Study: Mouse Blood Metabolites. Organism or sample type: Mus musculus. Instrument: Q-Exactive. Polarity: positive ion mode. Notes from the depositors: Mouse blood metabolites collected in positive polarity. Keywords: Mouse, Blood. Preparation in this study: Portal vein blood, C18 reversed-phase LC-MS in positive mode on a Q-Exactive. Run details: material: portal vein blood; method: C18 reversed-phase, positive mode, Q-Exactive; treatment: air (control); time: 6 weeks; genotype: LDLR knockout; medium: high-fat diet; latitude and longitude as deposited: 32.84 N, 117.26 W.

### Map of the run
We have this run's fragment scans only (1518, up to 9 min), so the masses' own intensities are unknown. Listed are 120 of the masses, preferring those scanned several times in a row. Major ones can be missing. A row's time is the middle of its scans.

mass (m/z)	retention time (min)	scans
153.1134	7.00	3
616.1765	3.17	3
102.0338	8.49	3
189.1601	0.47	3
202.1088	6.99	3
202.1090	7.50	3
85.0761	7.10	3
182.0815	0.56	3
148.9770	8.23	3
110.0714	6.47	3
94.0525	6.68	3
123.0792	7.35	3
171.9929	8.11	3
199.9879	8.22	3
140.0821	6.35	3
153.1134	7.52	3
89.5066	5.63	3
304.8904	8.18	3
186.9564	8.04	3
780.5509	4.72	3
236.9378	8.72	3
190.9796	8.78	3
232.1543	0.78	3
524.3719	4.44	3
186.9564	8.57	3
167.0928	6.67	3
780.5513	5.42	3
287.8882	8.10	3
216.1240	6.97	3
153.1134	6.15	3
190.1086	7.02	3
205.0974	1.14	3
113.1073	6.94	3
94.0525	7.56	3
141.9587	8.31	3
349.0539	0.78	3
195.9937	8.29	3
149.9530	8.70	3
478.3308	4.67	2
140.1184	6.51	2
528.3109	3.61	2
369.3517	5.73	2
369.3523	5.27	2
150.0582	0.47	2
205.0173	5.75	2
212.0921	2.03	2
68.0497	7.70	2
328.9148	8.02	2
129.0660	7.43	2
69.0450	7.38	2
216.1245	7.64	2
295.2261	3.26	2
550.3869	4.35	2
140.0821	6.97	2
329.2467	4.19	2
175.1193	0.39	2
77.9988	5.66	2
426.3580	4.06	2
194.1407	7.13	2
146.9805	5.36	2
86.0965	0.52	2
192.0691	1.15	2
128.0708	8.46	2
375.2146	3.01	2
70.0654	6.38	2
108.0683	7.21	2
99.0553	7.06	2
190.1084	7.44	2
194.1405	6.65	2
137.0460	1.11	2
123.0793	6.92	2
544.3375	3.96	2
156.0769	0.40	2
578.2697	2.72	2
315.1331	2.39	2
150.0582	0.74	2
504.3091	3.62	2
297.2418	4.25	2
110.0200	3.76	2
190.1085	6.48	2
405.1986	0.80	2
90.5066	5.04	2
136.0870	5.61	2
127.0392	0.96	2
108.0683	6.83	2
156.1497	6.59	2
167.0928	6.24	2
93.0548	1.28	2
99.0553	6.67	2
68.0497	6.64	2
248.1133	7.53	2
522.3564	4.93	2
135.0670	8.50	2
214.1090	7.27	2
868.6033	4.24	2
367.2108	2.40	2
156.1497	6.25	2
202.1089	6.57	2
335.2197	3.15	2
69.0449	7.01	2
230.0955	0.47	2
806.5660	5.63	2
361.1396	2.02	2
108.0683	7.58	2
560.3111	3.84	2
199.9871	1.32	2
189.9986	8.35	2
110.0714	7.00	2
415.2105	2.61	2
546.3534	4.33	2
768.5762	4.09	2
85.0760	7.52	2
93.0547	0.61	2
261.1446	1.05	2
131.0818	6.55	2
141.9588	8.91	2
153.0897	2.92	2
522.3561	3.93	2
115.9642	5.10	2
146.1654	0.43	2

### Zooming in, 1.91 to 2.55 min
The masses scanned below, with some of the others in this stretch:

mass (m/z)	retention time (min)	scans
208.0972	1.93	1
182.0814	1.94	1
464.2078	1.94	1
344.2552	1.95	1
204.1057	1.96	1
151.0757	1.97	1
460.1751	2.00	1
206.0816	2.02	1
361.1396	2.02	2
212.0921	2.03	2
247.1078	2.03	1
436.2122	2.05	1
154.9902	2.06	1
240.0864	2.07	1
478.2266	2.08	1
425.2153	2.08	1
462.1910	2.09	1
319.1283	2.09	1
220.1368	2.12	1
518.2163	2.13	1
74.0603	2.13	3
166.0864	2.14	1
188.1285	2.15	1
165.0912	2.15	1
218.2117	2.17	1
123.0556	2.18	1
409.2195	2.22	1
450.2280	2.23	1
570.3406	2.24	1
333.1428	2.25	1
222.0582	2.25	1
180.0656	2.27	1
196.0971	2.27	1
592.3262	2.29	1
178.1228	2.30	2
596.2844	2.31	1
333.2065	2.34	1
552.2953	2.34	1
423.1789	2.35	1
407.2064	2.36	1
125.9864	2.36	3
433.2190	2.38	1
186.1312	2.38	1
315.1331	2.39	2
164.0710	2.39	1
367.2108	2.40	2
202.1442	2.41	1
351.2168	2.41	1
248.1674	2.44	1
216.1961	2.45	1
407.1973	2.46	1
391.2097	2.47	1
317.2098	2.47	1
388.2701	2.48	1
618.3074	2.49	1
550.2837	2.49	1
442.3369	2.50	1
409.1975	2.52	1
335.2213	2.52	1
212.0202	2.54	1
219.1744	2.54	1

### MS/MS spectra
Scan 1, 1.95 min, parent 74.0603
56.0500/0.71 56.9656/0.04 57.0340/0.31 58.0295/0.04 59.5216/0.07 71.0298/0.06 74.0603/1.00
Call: Losses from the precursor: NH3 to 57.0340, H2O to 56.0500. C3H8NO+; most likely C3H7NO as [M+H]+. No structure assigned.
Possible structures for C3H7NO [M+H]+ (probability): Aminoacetone, CC(=O)CN (39%) | Propanamide, CCC(N)=O (4%) | 3-Aminopropanal, NCCC=O (3%) | something else (54%)

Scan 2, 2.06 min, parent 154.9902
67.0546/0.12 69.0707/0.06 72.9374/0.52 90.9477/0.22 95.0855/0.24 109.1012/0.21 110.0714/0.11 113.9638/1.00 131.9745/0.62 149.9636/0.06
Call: Reads as inorganic or metal-containing ion.

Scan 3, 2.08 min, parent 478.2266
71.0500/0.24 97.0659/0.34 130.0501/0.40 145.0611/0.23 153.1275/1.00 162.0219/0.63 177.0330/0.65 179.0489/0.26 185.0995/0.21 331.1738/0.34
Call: Fragments with one fitting formula: 130.0501 C5H8NO3+, 97.0659 C6H9O+, 71.0500 C4H7O+. Formula candidates: C25H36NO6S+ 0.33.

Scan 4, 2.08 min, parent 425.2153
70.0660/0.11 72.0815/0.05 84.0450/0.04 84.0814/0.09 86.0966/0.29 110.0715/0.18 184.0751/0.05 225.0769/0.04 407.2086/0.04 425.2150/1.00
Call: Best ion formula, uncertain: C18H29N6O6+. The call may need more than this one scan.
Possible structures for C18H28N6O6 [M+H]+ (probability): Ser-Arg-Tyr, NC(N)=NCCCC(NC(=O)C(N)CO)C(=O)NC(Cc1ccc(O)cc1)C(=O)O (22%) | something else (78%)

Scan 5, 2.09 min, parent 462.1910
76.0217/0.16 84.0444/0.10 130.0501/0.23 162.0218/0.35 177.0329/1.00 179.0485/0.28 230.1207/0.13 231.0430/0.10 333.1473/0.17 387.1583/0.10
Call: Losses from the precursor: C5H7NO3 to 333.1473. C19H32N3O8S+; most likely C19H31N3O8S as [M+H]+. No structure assigned. Likely class: Carboxylic acids and derivatives.

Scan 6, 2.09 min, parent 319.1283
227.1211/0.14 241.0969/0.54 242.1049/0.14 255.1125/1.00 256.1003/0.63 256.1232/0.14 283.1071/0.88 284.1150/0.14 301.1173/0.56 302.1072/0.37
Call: Ion formula C16H19N2O5+; adduct and structure open.
Possible structures for C16H18N2O5 [M+H]+ (probability): C=CC1=C(C)C(=O)NC1(O)C=C1NC(=O)C(CCC(=O)O)=C1C (8%) | C=CC1=C(C)C(O)(C=C2NC(=O)C(CCC(=O)O)=C2C)NC1=O (6%) | something else (86%)

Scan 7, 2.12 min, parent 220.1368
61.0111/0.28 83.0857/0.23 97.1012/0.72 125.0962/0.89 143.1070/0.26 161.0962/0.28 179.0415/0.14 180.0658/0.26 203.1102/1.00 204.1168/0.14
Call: Ion formula C10H22NO2S+; adduct and structure open.

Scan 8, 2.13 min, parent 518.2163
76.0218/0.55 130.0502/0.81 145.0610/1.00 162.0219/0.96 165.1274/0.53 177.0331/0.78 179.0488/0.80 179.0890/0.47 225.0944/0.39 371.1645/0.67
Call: C22H36N3O9S+; most likely C22H35N3O9S as [M+H]+. No structure assigned. Likely class: Carboxylic acids and derivatives.

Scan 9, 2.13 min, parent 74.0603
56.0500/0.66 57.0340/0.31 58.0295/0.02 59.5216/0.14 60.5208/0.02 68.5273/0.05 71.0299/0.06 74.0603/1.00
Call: Losses from the precursor: NH3 to 57.0340, H2O to 56.0500. C3H8NO+; most likely C3H7NO as [M+H]+. No structure assigned.
Possible structures for C3H7NO [M+H]+ (probability): Aminoacetone, CC(=O)CN (39%) | Propanamide, CCC(N)=O (4%) | 3-Aminopropanal, NCCC=O (3%) | something else (54%)

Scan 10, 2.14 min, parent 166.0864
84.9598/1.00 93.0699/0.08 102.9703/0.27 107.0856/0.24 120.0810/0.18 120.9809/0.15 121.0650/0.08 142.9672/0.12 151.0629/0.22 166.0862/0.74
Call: Losses from the precursor: CH2O2 to 120.0810. C9H12NO2+; most likely C9H11NO2 as [M+H]+. No structure assigned. Some main peaks are unassigned, so the spectrum may be mixed.

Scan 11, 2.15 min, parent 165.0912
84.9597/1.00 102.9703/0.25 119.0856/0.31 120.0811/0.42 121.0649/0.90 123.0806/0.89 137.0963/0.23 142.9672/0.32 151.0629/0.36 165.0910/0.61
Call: Losses from the precursor: CO to 137.0963, C2H2O to 123.0806, CH2O2 to 119.0856. Fragments with one fitting formula: 120.0811 C8H10N+, 119.0856 C9H11+. Often a marker: 120.0811 (phenylalanine immonium); isomers are possible.

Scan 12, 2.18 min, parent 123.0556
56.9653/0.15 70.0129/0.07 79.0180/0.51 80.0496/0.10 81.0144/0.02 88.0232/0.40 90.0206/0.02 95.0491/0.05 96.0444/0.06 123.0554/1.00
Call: C6H7N2O+; most likely C6H6N2O as [M+H]+. No structure assigned. Likely class: Pyridines and derivatives.
Possible structures for C6H6N2O [M+H]+ (probability): Nicotinamide, NC(=O)c1cccnc1 (36%) | something else (64%)

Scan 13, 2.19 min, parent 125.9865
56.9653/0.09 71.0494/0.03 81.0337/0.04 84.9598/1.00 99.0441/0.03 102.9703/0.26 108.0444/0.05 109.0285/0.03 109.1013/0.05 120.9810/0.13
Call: Likely calcium adduct ion: CaC3H4NO2+.

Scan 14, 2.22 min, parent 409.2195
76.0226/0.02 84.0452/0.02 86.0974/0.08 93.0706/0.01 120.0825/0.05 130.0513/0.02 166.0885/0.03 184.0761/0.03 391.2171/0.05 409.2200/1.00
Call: Fragments with one fitting formula: 93.0706 C7H9+, 86.0974 C5H12N+, 84.0452 C4H6NO+. Often a marker: 84.0452 (glutamate or glutamine fragment); isomers are possible.

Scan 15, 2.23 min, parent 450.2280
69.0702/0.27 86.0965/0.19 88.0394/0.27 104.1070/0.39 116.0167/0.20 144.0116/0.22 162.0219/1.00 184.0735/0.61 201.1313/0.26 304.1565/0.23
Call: Fragments with one fitting formula: 104.1070 C5H14NO+, 88.0394 C3H6NO2+, 86.0965 C5H12N+, 69.0702 C5H9+. Often a marker: 104.1070 (choline); isomers are possible.

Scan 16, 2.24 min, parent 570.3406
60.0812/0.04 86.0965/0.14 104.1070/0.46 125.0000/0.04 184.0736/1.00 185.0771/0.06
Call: A weak lead: LPC 18:1;O3, C26H52NO10P, [M+H]+.

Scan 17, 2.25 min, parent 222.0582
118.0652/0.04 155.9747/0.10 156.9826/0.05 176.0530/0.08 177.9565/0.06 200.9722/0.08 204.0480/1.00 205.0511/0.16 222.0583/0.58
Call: Losses from the precursor: H2O to 204.0480. C11H12NO2S+; most likely C11H11NO2S as [M+H]+. No structure assigned.

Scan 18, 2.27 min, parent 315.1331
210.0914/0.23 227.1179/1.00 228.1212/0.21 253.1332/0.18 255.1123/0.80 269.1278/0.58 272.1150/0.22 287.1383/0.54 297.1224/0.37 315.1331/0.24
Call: C17H19N2O4+; most likely C17H18N2O4 as [M+H]+. No structure assigned. Likely class: Tetrapyrroles and derivatives.
Possible structures for C17H18N2O4 [M+H]+ (probability): C=CC1=C(C)C(=O)NC1=Cc1[nH]c(C=O)c(CCC(=O)O)c1C (18%) | C=CC1=C(C)C(=Cc2[nH]c(C=O)c(CCC(=O)O)c2C)NC1=O (9%) | something else (73%)

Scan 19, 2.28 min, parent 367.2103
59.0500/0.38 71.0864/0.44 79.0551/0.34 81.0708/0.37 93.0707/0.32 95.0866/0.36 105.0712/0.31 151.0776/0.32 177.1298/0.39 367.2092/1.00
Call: C20H31O6+; most likely C20H30O6 as [M+H]+. No structure assigned.

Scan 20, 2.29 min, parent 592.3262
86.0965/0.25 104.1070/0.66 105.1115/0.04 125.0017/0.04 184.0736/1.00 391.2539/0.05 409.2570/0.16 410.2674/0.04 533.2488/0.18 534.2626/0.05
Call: Comes out with scan 16, and together they fit one molecule, C26H52NO10P, as [M+H]+ there and [M+Na]+ here. The ion is then C26H52NNaO10P+.

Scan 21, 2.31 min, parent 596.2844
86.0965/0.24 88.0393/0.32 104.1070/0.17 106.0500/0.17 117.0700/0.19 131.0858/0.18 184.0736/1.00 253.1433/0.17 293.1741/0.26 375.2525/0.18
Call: Fragments with one fitting formula: 131.0858 C10H11+, 117.0700 C9H9+, 104.1070 C5H14NO+, 88.0393 C3H6NO2+, 86.0965 C5H12N+. Often a marker: 104.1070 (choline); isomers are possible. Formula candidates: C31H43NNaO9+ 0.11.

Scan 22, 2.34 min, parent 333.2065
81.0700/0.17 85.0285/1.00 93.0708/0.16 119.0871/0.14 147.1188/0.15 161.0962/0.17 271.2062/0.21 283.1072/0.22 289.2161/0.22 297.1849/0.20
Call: Ion formula C20H29O4+; adduct and structure open.

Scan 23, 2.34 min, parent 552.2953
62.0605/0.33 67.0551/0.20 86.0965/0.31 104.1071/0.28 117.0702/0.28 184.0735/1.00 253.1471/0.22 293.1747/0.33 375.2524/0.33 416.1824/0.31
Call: Fragments with one fitting formula: 117.0702 C9H9+, 104.1071 C5H14NO+, 86.0965 C5H12N+, 67.0551 C5H7+, 62.0605 C2H8NO+. Often a marker: 104.1071 (choline); isomers are possible.

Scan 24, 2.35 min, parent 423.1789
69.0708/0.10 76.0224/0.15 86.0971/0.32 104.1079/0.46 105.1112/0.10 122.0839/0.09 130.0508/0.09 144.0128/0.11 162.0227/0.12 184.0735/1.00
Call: Fragments with one fitting formula: 130.0508 C5H8NO3+, 104.1079 C5H14NO+, 86.0971 C5H12N+, 69.0708 C5H9+. Often a marker: 104.1079 (choline); isomers are possible. Formula candidates: C17H31N2O8S+ 0.09.

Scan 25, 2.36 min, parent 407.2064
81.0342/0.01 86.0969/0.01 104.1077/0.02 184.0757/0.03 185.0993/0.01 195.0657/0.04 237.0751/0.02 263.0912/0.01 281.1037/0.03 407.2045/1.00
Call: Fragments with one fitting formula: 104.1077 C5H14NO+, 86.0969 C5H12N+, 81.0342 C5H5O+. Often a marker: 104.1077 (choline); isomers are possible.

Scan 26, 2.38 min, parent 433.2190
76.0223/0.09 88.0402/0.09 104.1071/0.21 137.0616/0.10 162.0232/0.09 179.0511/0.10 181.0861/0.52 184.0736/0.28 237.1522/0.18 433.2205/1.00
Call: Fragments with one fitting formula: 104.1071 C5H14NO+, 88.0402 C3H6NO2+. Often a marker: 104.1071 (choline); isomers are possible.

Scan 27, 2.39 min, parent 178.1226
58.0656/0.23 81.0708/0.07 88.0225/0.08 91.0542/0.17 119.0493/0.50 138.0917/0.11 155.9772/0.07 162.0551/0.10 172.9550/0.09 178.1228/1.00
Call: Ion formula C11H16NO+; adduct and structure open.
Possible structures for C11H16NO [M]+ (probability): (2-formylphenyl)methyl-trimethylazanium, C[N+](C)(C)Cc1ccccc1C=O (16%) | trimethyl(phenacyl)azanium, C[N+](C)(C)CC(=O)c1ccccc1 (9%) | (3-formylphenyl)methyl-trimethylazanium, C[N+](C)(C)Cc1cccc(C=O)c1 (6%) | something else (69%)

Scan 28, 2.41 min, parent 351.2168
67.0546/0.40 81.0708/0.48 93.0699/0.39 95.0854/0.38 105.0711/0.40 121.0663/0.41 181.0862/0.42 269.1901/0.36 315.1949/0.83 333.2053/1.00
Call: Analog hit: Prostaglandin A1 | CCCCCC(O)C=CC1C=CC(=O)C1CCCCCCC(=O)O | [M+H-H2O]+ | delta +31.9898 | +O2. Ion formula C20H31O5+. The formula is firmer than the structure.

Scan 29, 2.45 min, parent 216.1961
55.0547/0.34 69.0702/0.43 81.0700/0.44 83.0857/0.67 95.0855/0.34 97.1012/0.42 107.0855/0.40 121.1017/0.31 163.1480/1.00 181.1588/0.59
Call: Ion formula C12H26NO2+; adduct and structure open.

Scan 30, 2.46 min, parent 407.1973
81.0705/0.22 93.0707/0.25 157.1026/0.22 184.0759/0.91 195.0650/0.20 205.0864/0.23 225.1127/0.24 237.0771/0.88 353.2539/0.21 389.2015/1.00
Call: Fragments with one fitting formula: 93.0707 C7H9+, 81.0705 C6H9+.

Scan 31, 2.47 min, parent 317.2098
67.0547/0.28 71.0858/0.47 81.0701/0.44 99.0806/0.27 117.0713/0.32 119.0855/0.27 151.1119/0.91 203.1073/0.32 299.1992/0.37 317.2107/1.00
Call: Ion formula C20H29O3+; adduct and structure open.

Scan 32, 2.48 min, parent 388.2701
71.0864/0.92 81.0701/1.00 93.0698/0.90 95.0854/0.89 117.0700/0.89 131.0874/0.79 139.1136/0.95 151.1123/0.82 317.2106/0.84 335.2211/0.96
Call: C20H38NO6+; most likely C20H34O6 as [M+NH4]+. No structure assigned. Likely class: Fatty Acyls. A better scan would help confirm this.
Possible structures for C20H34O6 [M+NH4]+ (probability): CCCCCC(=O)CCC1OC(O)CC(O)C1CC=CCCCC(=O)O (12%) | CCCCCC1OC(C(O)C=CC(O)CC=CCCCC(=O)O)CC1O (4%) | CCCCCC(O)C1CC(O)C(C=CC(O)CC=CCCCC(=O)O)O1 (3%) | something else (81%)

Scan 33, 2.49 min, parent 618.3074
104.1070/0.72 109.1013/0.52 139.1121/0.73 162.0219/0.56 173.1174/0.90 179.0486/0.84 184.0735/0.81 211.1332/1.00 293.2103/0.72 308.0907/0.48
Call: Fragments with one fitting formula: 109.1013 C8H13+, 104.1070 C5H14NO+. Often a marker: 104.1070 (choline); isomers are possible.

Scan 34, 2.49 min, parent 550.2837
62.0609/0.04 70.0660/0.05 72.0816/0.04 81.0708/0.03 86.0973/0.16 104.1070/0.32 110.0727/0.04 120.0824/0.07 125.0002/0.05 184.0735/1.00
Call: Fragments with one fitting formula: 104.1070 C5H14NO+, 86.0973 C5H12N+. Often a marker: 104.1070 (choline); isomers are possible.

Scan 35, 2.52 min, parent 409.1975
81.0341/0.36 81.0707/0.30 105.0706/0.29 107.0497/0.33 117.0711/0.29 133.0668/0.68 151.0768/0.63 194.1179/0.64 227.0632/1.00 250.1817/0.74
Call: Comes out with scan 32, and the two masses fit one molecule, C20H34O6, as [M+NH4]+ there and [M+K]+ here. Without that clue: Fragments with one fitting formula: 117.0711 C9H9+, 105.0706 C8H9+, 81.0707 C6H9+, 81.0341 C5H5O+.

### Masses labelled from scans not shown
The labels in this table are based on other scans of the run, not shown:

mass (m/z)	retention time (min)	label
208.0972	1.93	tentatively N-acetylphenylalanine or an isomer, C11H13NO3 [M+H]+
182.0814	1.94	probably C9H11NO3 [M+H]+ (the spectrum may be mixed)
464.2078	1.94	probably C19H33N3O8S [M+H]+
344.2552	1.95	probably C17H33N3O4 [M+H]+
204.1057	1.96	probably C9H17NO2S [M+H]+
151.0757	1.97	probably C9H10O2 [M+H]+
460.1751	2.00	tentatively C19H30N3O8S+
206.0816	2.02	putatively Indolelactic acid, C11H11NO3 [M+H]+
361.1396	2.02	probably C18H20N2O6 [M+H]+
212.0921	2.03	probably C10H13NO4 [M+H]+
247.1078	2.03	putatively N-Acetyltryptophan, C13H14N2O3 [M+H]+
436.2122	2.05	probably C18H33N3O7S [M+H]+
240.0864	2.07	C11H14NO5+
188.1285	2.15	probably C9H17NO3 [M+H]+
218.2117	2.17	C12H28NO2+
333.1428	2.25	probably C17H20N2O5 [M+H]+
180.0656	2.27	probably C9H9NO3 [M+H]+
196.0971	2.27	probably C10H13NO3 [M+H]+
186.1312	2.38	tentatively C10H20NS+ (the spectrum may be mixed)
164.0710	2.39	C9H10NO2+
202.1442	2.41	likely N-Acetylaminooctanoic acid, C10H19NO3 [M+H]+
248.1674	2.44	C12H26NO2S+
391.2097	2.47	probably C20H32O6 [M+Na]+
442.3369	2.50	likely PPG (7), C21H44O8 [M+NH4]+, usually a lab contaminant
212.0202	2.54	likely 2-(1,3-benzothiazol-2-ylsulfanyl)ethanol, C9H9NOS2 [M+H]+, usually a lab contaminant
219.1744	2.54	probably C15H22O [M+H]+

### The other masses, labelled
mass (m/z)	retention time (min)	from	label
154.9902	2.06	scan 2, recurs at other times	probably an inorganic or metal-containing ion (perhaps background, or a peak's tail)
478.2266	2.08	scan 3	unlabelled
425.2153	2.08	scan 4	tentatively C18H29N6O6+
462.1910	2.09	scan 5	probably C19H31N3O8S [M+H]+
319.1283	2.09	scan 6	C16H19N2O5+
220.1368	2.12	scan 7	C10H22NO2S+
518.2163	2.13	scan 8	probably C22H35N3O9S [M+H]+
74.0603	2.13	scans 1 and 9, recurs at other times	probably C3H7NO [M+H]+ (perhaps background, or a peak's tail)
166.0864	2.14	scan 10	probably C9H11NO2 [M+H]+ (the spectrum may be mixed)
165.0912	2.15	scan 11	unlabelled
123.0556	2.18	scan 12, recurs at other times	probably C6H6N2O [M+H]+ (perhaps background, or a peak's tail)
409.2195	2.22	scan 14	unlabelled
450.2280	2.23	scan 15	unlabelled
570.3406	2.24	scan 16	tentatively LPC 18:1;O3, C26H52NO10P [M+H]+
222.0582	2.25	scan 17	probably C11H11NO2S [M+H]+
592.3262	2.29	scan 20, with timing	probably [M+Na]+ of the molecule that gives 570.3406 (tentatively LPC 18:1;O3)
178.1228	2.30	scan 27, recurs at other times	C11H16NO+ (perhaps background, or a peak's tail)
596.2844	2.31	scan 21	unlabelled
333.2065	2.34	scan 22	C20H29O4+
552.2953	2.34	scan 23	unlabelled
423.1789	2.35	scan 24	unlabelled
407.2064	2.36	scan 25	unlabelled
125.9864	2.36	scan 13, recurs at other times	probably a calcium adduct ion (perhaps background, or a peak's tail)
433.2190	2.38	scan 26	unlabelled
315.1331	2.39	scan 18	probably C17H18N2O4 [M+H]+
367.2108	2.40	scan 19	probably C20H30O6 [M+H]+
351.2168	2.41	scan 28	C20H31O5+
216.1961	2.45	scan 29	C12H26NO2+
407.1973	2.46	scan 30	unlabelled
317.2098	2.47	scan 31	C20H29O3+
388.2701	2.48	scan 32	probably C20H34O6 [M+NH4]+
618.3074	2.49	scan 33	unlabelled
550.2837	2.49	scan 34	unlabelled
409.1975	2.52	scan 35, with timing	probably [M+K]+ of the molecule that gives 388.2701 (C20H34O6)
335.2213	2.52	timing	probably [M+H-2H2O]+ of the molecule that gives 388.2701 (C20H34O6)

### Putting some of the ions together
- At 2.24 min, 2 masses probably come from one molecule, tentatively LPC 18:1;O3 (C26H52NO10P): 570.3406 [M+H]+ and 592.3262 [M+Na]+.
- At 2.48 min, 3 masses probably come from one molecule, C20H34O6: 388.2701 [M+NH4]+, 409.1975 [M+K]+ and 335.2213 [M+H-2H2O]+.